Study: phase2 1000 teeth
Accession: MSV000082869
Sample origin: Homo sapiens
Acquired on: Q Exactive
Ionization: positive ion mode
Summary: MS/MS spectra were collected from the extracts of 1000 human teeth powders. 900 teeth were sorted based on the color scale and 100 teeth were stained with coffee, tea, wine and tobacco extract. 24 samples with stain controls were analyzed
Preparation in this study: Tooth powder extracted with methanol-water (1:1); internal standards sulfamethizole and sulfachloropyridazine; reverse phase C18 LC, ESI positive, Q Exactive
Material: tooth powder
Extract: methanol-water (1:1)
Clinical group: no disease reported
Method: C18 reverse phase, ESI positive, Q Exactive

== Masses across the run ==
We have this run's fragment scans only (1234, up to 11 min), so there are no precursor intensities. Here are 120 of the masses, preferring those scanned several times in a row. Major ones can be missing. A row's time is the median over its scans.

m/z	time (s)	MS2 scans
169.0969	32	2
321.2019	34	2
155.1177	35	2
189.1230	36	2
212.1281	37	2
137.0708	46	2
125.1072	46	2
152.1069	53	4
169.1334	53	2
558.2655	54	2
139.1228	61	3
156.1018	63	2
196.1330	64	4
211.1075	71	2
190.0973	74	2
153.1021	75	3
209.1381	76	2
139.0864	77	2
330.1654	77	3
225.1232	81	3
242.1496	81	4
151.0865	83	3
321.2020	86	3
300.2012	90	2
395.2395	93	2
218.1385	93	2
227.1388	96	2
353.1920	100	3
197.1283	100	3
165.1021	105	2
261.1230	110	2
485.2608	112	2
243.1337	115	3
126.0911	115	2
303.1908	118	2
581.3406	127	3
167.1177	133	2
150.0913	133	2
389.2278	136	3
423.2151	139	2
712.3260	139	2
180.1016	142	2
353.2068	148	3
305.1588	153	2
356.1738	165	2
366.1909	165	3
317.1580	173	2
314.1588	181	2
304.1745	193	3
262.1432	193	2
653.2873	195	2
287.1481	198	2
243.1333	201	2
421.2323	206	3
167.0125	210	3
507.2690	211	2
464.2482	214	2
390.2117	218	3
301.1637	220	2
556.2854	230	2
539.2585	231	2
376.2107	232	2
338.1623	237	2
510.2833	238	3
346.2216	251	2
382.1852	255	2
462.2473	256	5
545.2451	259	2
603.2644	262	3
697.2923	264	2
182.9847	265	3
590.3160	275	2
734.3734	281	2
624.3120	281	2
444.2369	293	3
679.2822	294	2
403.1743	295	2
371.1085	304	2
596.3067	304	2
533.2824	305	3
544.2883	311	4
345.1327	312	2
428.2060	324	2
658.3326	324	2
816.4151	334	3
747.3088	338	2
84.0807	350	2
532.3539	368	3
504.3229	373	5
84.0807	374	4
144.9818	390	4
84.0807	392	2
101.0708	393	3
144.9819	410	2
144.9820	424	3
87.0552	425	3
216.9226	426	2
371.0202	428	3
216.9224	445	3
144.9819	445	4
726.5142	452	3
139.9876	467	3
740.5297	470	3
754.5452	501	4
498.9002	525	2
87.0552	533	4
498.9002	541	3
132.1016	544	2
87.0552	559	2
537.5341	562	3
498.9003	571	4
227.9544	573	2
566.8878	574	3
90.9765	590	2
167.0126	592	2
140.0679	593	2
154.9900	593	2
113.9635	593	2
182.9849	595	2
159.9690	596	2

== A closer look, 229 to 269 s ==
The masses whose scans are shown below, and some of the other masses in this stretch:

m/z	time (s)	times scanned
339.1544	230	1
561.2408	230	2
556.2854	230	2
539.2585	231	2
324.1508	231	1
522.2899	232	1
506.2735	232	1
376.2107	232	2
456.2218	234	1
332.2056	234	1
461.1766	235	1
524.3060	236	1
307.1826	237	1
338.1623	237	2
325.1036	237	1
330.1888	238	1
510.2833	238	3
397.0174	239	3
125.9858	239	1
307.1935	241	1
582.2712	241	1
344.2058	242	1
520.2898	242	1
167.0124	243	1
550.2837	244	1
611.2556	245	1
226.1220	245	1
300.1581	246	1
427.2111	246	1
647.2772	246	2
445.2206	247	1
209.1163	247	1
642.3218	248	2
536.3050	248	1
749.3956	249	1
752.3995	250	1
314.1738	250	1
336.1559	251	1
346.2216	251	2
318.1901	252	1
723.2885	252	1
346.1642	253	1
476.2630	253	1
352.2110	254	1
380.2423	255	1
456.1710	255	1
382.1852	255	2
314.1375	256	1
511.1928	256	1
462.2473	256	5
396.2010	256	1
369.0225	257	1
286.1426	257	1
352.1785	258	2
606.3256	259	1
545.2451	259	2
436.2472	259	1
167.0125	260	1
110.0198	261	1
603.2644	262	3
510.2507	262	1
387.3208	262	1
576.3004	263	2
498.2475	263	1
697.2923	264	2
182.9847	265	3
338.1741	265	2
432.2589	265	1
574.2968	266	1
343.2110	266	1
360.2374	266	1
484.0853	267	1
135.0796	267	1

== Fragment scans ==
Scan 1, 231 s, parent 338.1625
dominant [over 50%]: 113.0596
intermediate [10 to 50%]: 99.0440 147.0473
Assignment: Best ion formula, uncertain: C14H28NO6S+.
Annotated peaks: m/z 147.0473 C6H11O2S+ | m/z 113.0596 C6H9O2+ | m/z 99.0440 C5H7O2+

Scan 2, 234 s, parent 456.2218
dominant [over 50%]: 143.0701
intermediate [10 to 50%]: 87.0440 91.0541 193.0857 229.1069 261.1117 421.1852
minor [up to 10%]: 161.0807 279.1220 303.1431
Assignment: Formula candidates: C22H34NO9+, score 0.54. Top candidate: [M+NH4]+ of C22H30O9. Under C22H34NO9+: assigned ions: 421.1852 C22H29O8+, 303.1431 C14H23O7+, 279.1220 C15H19O5+, 261.1117 C15H17O4+, 229.1069 C11H17O5+, 193.0857 C11H13O3+, 161.0807 C7H13O4+, 143.0701 C7H11O3+, 91.0541 C7H7+, 87.0440 C4H7O2+. Neutral losses: H2O + NH3 to 421.1852.

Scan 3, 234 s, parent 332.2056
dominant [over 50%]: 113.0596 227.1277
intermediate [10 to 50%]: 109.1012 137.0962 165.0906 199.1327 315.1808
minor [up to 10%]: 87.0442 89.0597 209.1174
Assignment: Best ion formula, uncertain: C16H30NO6+. A better scan would help confirm this.
Annotated peaks: m/z 315.1808 C16H27O6+ (NH3 lost) | m/z 227.1277 C12H19O4+ | m/z 199.1327 C11H19O3+ | m/z 165.0906 C10H13O2+ | m/z 137.0962 C9H13O+ | m/z 113.0596 C6H9O2+ | m/z 109.1012 C8H13+ | m/z 89.0597 C4H9O2+ | m/z 87.0442 C4H7O2+

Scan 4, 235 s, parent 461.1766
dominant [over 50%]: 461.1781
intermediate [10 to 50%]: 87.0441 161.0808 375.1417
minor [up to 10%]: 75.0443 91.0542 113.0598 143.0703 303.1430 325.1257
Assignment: Formula candidates: C19H29N2O11+, score 0.25. Low-mass fragments fit 91.0542 C7H7+, 87.0441 C4H7O2+, 75.0443 C3H7O2+.

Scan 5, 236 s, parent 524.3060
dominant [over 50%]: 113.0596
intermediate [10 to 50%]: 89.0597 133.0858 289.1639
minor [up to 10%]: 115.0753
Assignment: Formula candidates: C24H46NO11+, score 0.57. Top candidate: [M+NH4]+ of C24H42O11. Under C24H46NO11+: assigned product ions: 289.1639 C14H25O6+, 133.0858 C6H13O3+, 115.0753 C6H11O2+, 113.0596 C6H9O2+, 89.0597 C4H9O2+.

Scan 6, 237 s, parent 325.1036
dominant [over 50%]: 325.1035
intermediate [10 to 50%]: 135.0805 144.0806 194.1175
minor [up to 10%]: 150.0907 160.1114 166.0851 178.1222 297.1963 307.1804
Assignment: Best ion formula, uncertain: C17H18NaO5+. A better scan would help confirm this.

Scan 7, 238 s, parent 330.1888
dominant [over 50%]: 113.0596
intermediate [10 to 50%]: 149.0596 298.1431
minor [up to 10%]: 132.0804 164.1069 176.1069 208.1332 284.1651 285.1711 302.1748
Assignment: Best ion formula, uncertain: C16H28NO6+. Another ion of the same compound would help confirm this.
Annotated peaks: m/z 285.1711 C15H25O5+ (CH3NO lost) | m/z 208.1332 C12H18NO2+ | m/z 176.1069 C11H14NO+ | m/z 164.1069 C10H14NO+ | m/z 149.0596 C9H9O2+ | m/z 132.0804 C9H10N+ | m/z 113.0596 C6H9O2+

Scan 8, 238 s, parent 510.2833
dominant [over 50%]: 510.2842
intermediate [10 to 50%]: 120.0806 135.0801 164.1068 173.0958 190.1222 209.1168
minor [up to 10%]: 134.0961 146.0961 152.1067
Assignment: Likely formula C30H39NO6 ([M+H]+, ion C30H40NO6+).
Annotated peaks: m/z 510.2842 C30H40NO6+ (precursor) | m/z 209.1168 C12H17O3+ | m/z 190.1222 C12H16NO+ | m/z 173.0958 C12H13O+ | m/z 164.1068 C10H14NO+ | m/z 152.1067 C9H14NO+ | m/z 146.0961 C10H12N+ | m/z 135.0801 C9H11O+ | m/z 134.0961 C9H12N+ | m/z 120.0806 C8H10N+

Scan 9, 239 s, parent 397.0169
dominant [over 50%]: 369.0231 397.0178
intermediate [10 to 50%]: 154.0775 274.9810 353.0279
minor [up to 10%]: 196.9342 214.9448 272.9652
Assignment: Formula candidates: C17H15Cl2N2O3S+, score 0.09. Neutral losses: CO to 369.0231, CO2 to 353.0279.

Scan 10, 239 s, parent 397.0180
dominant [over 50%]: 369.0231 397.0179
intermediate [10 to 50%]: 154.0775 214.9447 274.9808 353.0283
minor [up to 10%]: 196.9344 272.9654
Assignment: Neutral losses: CO to 369.0231, CO2 to 353.0283.

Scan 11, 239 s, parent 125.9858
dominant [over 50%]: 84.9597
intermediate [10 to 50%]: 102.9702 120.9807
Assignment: Probably not a sample metabolite as such: calcium adduct ion, CaC3H4NO2+.

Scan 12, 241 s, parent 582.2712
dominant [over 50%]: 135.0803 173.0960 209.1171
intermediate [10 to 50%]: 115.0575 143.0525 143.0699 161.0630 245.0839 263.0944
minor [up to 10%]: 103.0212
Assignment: Formula candidates: C29H44NO9S+, score 0.18.

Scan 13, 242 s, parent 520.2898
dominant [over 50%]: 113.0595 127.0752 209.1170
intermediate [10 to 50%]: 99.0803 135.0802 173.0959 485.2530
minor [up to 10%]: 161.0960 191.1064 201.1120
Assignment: Likely formula C28H38O8 ([M+NH4]+, ion C28H42NO8+). Likely class: Benzene and substituted derivatives.
Annotated peaks: m/z 485.2530 C28H37O7+ (H2O + NH3 lost) | m/z 209.1170 C12H17O3+ | m/z 201.1120 C10H17O4+ | m/z 191.1064 C12H15O2+ | m/z 173.0959 C12H13O+ | m/z 161.0960 C11H13O+ | m/z 135.0802 C9H11O+ | m/z 127.0752 C7H11O2+ | m/z 113.0595 C6H9O2+ | m/z 99.0803 C6H11O+

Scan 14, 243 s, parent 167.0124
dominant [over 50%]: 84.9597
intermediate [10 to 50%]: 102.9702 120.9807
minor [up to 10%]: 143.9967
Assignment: Reads as inorganic or metal-containing ion.

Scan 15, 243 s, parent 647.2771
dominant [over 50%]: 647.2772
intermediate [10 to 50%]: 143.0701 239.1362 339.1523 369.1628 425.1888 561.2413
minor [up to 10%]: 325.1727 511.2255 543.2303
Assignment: Unassigned.

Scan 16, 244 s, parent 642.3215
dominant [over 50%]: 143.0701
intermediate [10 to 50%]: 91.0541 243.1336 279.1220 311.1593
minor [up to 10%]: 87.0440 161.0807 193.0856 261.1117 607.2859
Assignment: Low-mass fragments fit 91.0541 C7H7+, 87.0440 C4H7O2+. Possible markers: 91.0541 (benzyl or tropylium).

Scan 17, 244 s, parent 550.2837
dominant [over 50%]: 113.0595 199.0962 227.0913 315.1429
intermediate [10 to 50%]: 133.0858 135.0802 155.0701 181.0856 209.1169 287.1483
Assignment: Likely formula C25H40O12 ([M+NH4]+, ion C25H44NO12+).
Annotated peaks: m/z 315.1429 C15H23O7+ | m/z 287.1483 C14H23O6+ | m/z 227.0913 C11H15O5+ | m/z 209.1169 C12H17O3+ | m/z 199.0962 C10H15O4+ | m/z 181.0856 C10H13O3+ | m/z 155.0701 C8H11O3+ | m/z 135.0802 C9H11O+ | m/z 133.0858 C6H13O3+ | m/z 113.0595 C6H9O2+

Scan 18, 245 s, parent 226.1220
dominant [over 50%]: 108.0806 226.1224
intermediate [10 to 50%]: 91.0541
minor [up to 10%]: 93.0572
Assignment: Likely formula C15H15NO ([M+H]+, ion C15H16NO+).
Annotated peaks: m/z 226.1224 C15H16NO+ (precursor) | m/z 108.0806 C7H10N+ | m/z 91.0541 C7H7+
Chance of each structure for C15H15NO [M+H]+: N-(2-methylphenyl)-2-phenylacetamide, Cc1ccccc1NC(=O)Cc1ccccc1, p=28% | N-(4-methylphenyl)-2-phenylacetamide, Cc1ccc(NC(=O)Cc2ccccc2)cc1, p=11% | 1-(3-amino-4-methylphenyl)-2-phenylethanone, Cc1ccc(C(=O)Cc2ccccc2)cc1N, p=9% | N-(3-methylphenyl)-2-phenylacetamide, Cc1cccc(NC(=O)Cc2ccccc2)c1, p=6% | not listed, p=46%

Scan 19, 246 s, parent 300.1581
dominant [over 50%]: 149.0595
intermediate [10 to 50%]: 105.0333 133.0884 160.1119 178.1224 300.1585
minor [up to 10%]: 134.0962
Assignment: Likely formula C18H21NO3 ([M+H]+, ion C18H22NO3+).
Annotated peaks: m/z 300.1585 C18H22NO3+ (precursor) | m/z 178.1224 C11H16NO+ | m/z 160.1119 C11H14N+ | m/z 149.0595 C9H9O2+ | m/z 134.0962 C9H12N+ | m/z 105.0333 C7H5O+
Chance of each structure for C18H21NO3 [M+H]+: Cc1cccc(N(CCO)CCOC(=O)c2ccccc2)c1 (in silico), p=12% | Cc1ccc(N(CCO)CCOC(=O)c2ccccc2)cc1 (in silico), p=3% | not listed, p=85%

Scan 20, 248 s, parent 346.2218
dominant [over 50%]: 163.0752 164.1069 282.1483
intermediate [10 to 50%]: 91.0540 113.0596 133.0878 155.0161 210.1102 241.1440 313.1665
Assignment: Best ion formula, uncertain: C17H32NO6+. A better scan would help confirm this.
Annotated peaks: m/z 241.1440 C13H21O4+ | m/z 164.1069 C10H14NO+ | m/z 163.0752 C10H11O2+ | m/z 113.0596 C6H9O2+ | m/z 91.0540 C7H7+

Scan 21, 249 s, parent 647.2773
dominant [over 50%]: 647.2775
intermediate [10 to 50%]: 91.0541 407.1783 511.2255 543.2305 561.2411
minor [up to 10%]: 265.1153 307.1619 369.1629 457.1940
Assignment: Low-mass fragments fit 91.0541 C7H7+. Possible markers: 91.0541 (benzyl or tropylium).

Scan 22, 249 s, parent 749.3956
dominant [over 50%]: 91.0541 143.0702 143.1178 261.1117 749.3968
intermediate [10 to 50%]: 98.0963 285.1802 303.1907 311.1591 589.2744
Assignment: Low-mass fragments fit 98.0963 C6H12N+, 91.0541 C7H7+. Possible markers: 91.0541 (benzyl or tropylium).

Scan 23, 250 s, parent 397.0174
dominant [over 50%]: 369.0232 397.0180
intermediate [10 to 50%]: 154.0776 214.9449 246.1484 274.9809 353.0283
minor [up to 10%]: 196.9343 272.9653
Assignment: Neutral losses: CO to 369.0232, CO2 to 353.0283.

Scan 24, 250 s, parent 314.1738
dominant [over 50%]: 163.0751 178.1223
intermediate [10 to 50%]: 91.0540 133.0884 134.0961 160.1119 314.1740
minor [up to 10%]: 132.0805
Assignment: Composition C19H24NO3+; not identified further.
Annotated peaks: m/z 314.1740 C19H24NO3+ (precursor) | m/z 178.1223 C11H16NO+ | m/z 163.0751 C10H11O2+ | m/z 160.1119 C11H14N+ | m/z 134.0961 C9H12N+ | m/z 132.0805 C9H10N+ | m/z 91.0540 C7H7+

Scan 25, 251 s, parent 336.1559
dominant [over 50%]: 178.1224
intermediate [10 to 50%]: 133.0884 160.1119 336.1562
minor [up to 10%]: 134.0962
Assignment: Likely formula C19H23NO3 ([M+Na]+, ion C19H23NNaO3+). Another ion of the same compound would help confirm this.
Annotated peaks: m/z 336.1562 C19H23NNaO3+ (precursor) | m/z 178.1224 C11H16NO+ | m/z 160.1119 C11H14N+ | m/z 134.0962 C9H12N+

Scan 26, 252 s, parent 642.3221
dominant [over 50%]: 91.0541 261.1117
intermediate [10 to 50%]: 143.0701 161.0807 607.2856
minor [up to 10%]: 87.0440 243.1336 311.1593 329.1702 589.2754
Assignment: Neutral losses: H2O + NH3 to 607.2856. Low-mass fragments fit 91.0541 C7H7+, 87.0440 C4H7O2+. Possible markers: 91.0541 (benzyl or tropylium).

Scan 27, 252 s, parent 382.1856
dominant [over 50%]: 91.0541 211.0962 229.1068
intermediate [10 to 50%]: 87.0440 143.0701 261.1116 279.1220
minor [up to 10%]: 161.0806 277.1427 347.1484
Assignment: Likely formula C19H24O7 ([M+NH4]+, ion C19H28NO7+).
Annotated peaks: m/z 347.1484 C19H23O6+ (H2O + NH3 lost) | m/z 279.1220 C15H19O5+ | m/z 277.1427 C16H21O4+ | m/z 261.1116 C15H17O4+ | m/z 229.1068 C11H17O5+ | m/z 211.0962 C11H15O4+ | m/z 161.0806 C7H13O4+ | m/z 143.0701 C7H11O3+ | m/z 91.0541 C7H7+ | m/z 87.0440 C4H7O2+

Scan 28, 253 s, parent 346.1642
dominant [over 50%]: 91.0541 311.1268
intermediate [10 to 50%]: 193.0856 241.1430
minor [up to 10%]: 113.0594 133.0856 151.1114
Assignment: Best ion formula, uncertain: C19H24NO5+.
Annotated peaks: m/z 311.1268 C19H19O4+ (H2O + NH3 lost) | m/z 241.1430 C13H21O4+ | m/z 193.0856 C11H13O3+ | m/z 151.1114 C10H15O+ | m/z 113.0594 C6H9O2+ | m/z 91.0541 C7H7+

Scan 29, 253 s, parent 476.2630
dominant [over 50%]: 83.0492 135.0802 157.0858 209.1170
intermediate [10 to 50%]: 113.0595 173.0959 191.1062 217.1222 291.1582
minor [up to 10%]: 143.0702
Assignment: Likely formula C26H34O7 ([M+NH4]+, ion C26H38NO7+).
Annotated peaks: m/z 291.1582 C17H23O4+ | m/z 217.1222 C14H17O2+ | m/z 209.1170 C12H17O3+ | m/z 191.1062 C12H15O2+ | m/z 173.0959 C12H13O+ | m/z 157.0858 C8H13O3+ | m/z 143.0702 C7H11O3+ | m/z 135.0802 C9H11O+ | m/z 113.0595 C6H9O2+ | m/z 83.0492 C5H7O+

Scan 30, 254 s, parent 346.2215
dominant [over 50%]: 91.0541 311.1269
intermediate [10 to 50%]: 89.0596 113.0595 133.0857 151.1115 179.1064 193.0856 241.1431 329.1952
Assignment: Likely formula C17H28O6 ([M+NH4]+, ion C17H32NO6+). A better scan would help confirm this.
Annotated peaks: m/z 329.1952 C17H29O6+ (NH3 lost) | m/z 241.1431 C13H21O4+ | m/z 179.1064 C11H15O2+ | m/z 151.1115 C10H15O+ | m/z 133.0857 C6H13O3+ | m/z 113.0595 C6H9O2+ | m/z 91.0541 C7H7+ | m/z 89.0596 C4H9O2+

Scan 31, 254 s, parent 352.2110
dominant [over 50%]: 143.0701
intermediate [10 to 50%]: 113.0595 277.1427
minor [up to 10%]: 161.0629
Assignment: Best ion formula, uncertain: C19H30NO5+.
Annotated peaks: m/z 277.1427 C16H21O4+ (C3H9NO lost) | m/z 143.0701 C7H11O3+ | m/z 113.0595 C6H9O2+

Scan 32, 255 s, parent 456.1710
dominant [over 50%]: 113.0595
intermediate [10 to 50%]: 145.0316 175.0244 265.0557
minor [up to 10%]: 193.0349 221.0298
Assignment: Formula candidates: C18H34NO8S2+, score 0.37.

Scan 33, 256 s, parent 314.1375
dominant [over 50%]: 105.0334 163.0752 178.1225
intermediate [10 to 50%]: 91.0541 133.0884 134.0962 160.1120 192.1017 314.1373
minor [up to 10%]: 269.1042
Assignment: Likely formula C18H19NO4 ([M+H]+, ion C18H20NO4+).
Annotated peaks: m/z 314.1373 C18H20NO4+ (precursor) | m/z 192.1017 C11H14NO2+ | m/z 178.1225 C11H16NO+ | m/z 163.0752 C10H11O2+ | m/z 160.1120 C11H14N+ | m/z 134.0962 C9H12N+ | m/z 105.0334 C7H5O+ | m/z 91.0541 C7H7+

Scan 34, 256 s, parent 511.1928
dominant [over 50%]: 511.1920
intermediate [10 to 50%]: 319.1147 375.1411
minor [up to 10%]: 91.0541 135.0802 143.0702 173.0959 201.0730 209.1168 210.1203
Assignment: Best ion formula, uncertain: C26H32NaO9+.
Annotated peaks: m/z 511.1920 C26H32NaO9+ (precursor) | m/z 319.1147 C15H20NaO6+ | m/z 209.1168 C12H17O3+ | m/z 201.0730 C7H14NaO5+ | m/z 173.0959 C12H13O+ | m/z 143.0702 C7H11O3+ | m/z 135.0802 C9H11O+ | m/z 91.0541 C7H7+

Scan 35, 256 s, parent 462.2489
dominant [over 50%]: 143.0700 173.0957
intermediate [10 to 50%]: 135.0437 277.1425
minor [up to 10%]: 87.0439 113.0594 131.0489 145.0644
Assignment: Likely formula C25H32O7 ([M+NH4]+, ion C25H36NO7+).
Annotated peaks: m/z 277.1425 C16H21O4+ | m/z 173.0957 C12H13O+ | m/z 145.0644 C10H9O+ | m/z 143.0700 C7H11O3+ | m/z 135.0437 C8H7O2+ | m/z 131.0489 C9H7O+ | m/z 113.0594 C6H9O2+ | m/z 87.0439 C4H7O2+
Chance of each structure for C25H32O7 [M+NH4]+: C=C(C)C(=O)OCC(O)COc1ccc(C(C)(C)c2ccc(OCC(O)CO)cc2)cc1 (in silico), p=22% | not listed, p=78%

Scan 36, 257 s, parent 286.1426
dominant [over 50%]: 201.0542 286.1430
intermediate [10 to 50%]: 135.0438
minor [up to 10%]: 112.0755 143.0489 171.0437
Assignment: [M+H]+ of Piperine (C17H19NO3); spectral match. O=C(C=CC=Cc1ccc2c(c1)OCO2)N1CCCCC1.
Annotated peaks: m/z 286.1430 C17H20NO3+ (precursor) | m/z 201.0542 C12H9O3+ (piece *C(=O)C=CC=Cc1ccc2c(c1)OCO2) | m/z 171.0437 C11H7O2+ | m/z 143.0489 C10H7O+ | m/z 135.0438 C8H7O2+ | m/z 112.0755 C6H10NO+ (piece *C(=O)N1CCCCC1)

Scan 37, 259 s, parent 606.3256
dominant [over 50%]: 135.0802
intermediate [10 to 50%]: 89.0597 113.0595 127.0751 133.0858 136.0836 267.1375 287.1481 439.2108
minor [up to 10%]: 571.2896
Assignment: Best ion formula, uncertain: C32H48NO10+.
Annotated peaks: m/z 571.2896 C32H43O9+ (H2O + NH3 lost) | m/z 287.1481 C14H23O6+ | m/z 267.1375 C18H19O2+ | m/z 135.0802 C9H11O+ | m/z 133.0858 C6H13O3+ | m/z 127.0751 C7H11O2+ | m/z 113.0595 C6H9O2+ | m/z 89.0597 C4H9O2+

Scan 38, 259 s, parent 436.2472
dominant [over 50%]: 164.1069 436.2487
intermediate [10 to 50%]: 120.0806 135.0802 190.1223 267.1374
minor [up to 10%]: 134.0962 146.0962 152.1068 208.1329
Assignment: Likely formula C27H33NO4 ([M+H]+, ion C27H34NO4+).
Annotated peaks: m/z 436.2487 C27H34NO4+ (precursor) | m/z 267.1374 C18H19O2+ | m/z 208.1329 C12H18NO2+ | m/z 190.1223 C12H16NO+ | m/z 164.1069 C10H14NO+ | m/z 152.1068 C9H14NO+ | m/z 146.0962 C10H12N+ | m/z 135.0802 C9H11O+ | m/z 134.0962 C9H12N+ | m/z 120.0806 C8H10N+

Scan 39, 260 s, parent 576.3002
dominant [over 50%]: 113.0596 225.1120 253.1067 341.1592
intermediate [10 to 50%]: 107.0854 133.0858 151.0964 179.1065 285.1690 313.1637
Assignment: Likely formula C27H42O12 ([M+NH4]+, ion C27H46NO12+).
Annotated peaks: m/z 341.1592 C17H25O7+ | m/z 313.1637 C16H25O6+ | m/z 285.1690 C15H25O5+ | m/z 253.1067 C13H17O5+ | m/z 225.1120 C12H17O4+ | m/z 179.1065 C11H15O2+ | m/z 151.0964 C6H15O4+ | m/z 133.0858 C6H13O3+ | m/z 113.0596 C6H9O2+ | m/z 107.0854 C8H11+

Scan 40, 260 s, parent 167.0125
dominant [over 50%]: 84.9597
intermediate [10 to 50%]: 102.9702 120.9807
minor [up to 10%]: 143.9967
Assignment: Reads as inorganic or metal-containing ion.

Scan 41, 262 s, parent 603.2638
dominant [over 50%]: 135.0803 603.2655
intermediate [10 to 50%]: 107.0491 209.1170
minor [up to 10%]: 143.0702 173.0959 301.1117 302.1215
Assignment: Formula candidates: C28H43O14+, score 0.54. Top candidate: [M+H]+ of C28H42O14. Under C28H43O14+: assigned product ions: 301.1117 C10H21O10+, 209.1170 C12H17O3+, 173.0959 C12H13O+, 143.0702 C7H11O3+, 135.0803 C9H11O+, 107.0491 C7H7O+.

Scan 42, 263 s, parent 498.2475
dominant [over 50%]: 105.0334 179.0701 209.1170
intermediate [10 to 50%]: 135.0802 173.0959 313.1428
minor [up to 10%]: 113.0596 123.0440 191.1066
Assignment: Likely formula C28H32O7 ([M+NH4]+, ion C28H36NO7+).
Annotated peaks: m/z 313.1428 C19H21O4+ | m/z 209.1170 C12H17O3+ | m/z 191.1066 C12H15O2+ | m/z 179.0701 C10H11O3+ | m/z 173.0959 C12H13O+ | m/z 135.0802 C9H11O+ | m/z 123.0440 C7H7O2+ | m/z 113.0596 C6H9O2+ | m/z 105.0334 C7H5O+
Chance of each structure for C28H32O7 [M+NH4]+: CC(C)(c1ccc(OCC(O)CO)cc1)c1ccc(OCC(O)COC(=O)c2ccccc2)cc1 (in silico), p=22% | not listed, p=78%

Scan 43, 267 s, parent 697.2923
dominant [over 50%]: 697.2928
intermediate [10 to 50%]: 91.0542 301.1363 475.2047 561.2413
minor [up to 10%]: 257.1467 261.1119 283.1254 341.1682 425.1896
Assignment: Low-mass fragments fit 91.0542 C7H7+. Possible markers: 91.0542 (benzyl or tropylium).

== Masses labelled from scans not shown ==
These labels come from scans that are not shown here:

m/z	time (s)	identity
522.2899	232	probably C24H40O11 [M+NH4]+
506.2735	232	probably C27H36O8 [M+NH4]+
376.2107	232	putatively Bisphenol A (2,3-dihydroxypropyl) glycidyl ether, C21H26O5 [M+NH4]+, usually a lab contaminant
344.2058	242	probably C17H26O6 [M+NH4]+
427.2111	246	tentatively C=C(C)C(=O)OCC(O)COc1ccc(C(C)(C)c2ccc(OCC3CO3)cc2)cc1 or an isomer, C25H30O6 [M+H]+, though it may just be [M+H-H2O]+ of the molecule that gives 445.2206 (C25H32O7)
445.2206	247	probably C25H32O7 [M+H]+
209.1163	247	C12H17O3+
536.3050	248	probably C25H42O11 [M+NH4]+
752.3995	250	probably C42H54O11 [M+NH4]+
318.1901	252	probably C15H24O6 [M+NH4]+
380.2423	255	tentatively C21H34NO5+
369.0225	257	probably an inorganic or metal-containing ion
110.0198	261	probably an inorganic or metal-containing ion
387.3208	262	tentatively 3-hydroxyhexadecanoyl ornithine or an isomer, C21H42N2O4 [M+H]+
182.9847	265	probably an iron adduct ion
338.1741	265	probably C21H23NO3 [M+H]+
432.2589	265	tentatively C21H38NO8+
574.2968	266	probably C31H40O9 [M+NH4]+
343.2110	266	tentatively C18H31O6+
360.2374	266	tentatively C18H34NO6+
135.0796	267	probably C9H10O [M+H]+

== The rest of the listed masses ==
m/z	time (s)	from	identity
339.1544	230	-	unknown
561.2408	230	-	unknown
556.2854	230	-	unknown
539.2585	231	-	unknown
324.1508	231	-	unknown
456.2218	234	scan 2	unknown
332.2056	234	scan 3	tentatively C16H30NO6+
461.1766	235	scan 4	unknown
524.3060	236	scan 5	unknown
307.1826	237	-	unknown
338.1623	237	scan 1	tentatively C14H28NO6S+
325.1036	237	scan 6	tentatively C17H18NaO5+
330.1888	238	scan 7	tentatively C16H28NO6+
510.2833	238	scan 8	probably C30H39NO6 [M+H]+
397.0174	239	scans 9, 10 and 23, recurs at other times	unknown (perhaps background, or a peak's tail)
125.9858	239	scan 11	probably a calcium adduct ion
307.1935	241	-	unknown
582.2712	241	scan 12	unknown
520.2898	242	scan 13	probably C28H38O8 [M+NH4]+
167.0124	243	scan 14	probably an inorganic or metal-containing ion
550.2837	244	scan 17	probably C25H40O12 [M+NH4]+
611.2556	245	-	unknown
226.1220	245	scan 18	probably C15H15NO [M+H]+
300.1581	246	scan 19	probably C18H21NO3 [M+H]+
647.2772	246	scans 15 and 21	unknown
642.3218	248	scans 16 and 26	unknown
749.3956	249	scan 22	unknown
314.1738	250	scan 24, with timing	probably [M+H]+ of the molecule that gives 336.1559 (C19H23NO3)
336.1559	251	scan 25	probably C19H23NO3 [M+Na]+
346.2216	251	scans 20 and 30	probably C17H28O6 [M+NH4]+
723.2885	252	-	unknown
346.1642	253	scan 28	tentatively C19H24NO5+
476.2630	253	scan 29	probably C26H34O7 [M+NH4]+
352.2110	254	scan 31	tentatively C19H30NO5+
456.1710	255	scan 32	unknown
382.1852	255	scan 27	probably C19H24O7 [M+NH4]+
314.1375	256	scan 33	probably C18H19NO4 [M+H]+
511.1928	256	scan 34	tentatively C26H32NaO9+
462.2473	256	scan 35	probably C25H32O7 [M+NH4]+
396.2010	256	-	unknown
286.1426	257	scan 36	putatively Piperine, C17H19NO3 [M+H]+
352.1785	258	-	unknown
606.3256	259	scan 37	tentatively C32H48NO10+
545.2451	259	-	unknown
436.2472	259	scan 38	probably C27H33NO4 [M+H]+
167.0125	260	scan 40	probably an inorganic or metal-containing ion
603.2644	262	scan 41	unknown
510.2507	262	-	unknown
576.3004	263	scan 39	probably C27H42O12 [M+NH4]+
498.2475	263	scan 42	probably C28H32O7 [M+NH4]+
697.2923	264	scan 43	unknown
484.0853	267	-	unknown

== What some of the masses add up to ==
- At 251 s, 2 masses probably come from one molecule, C19H23NO3: 336.1559 [M+Na]+ and 314.1738 [M+H]+.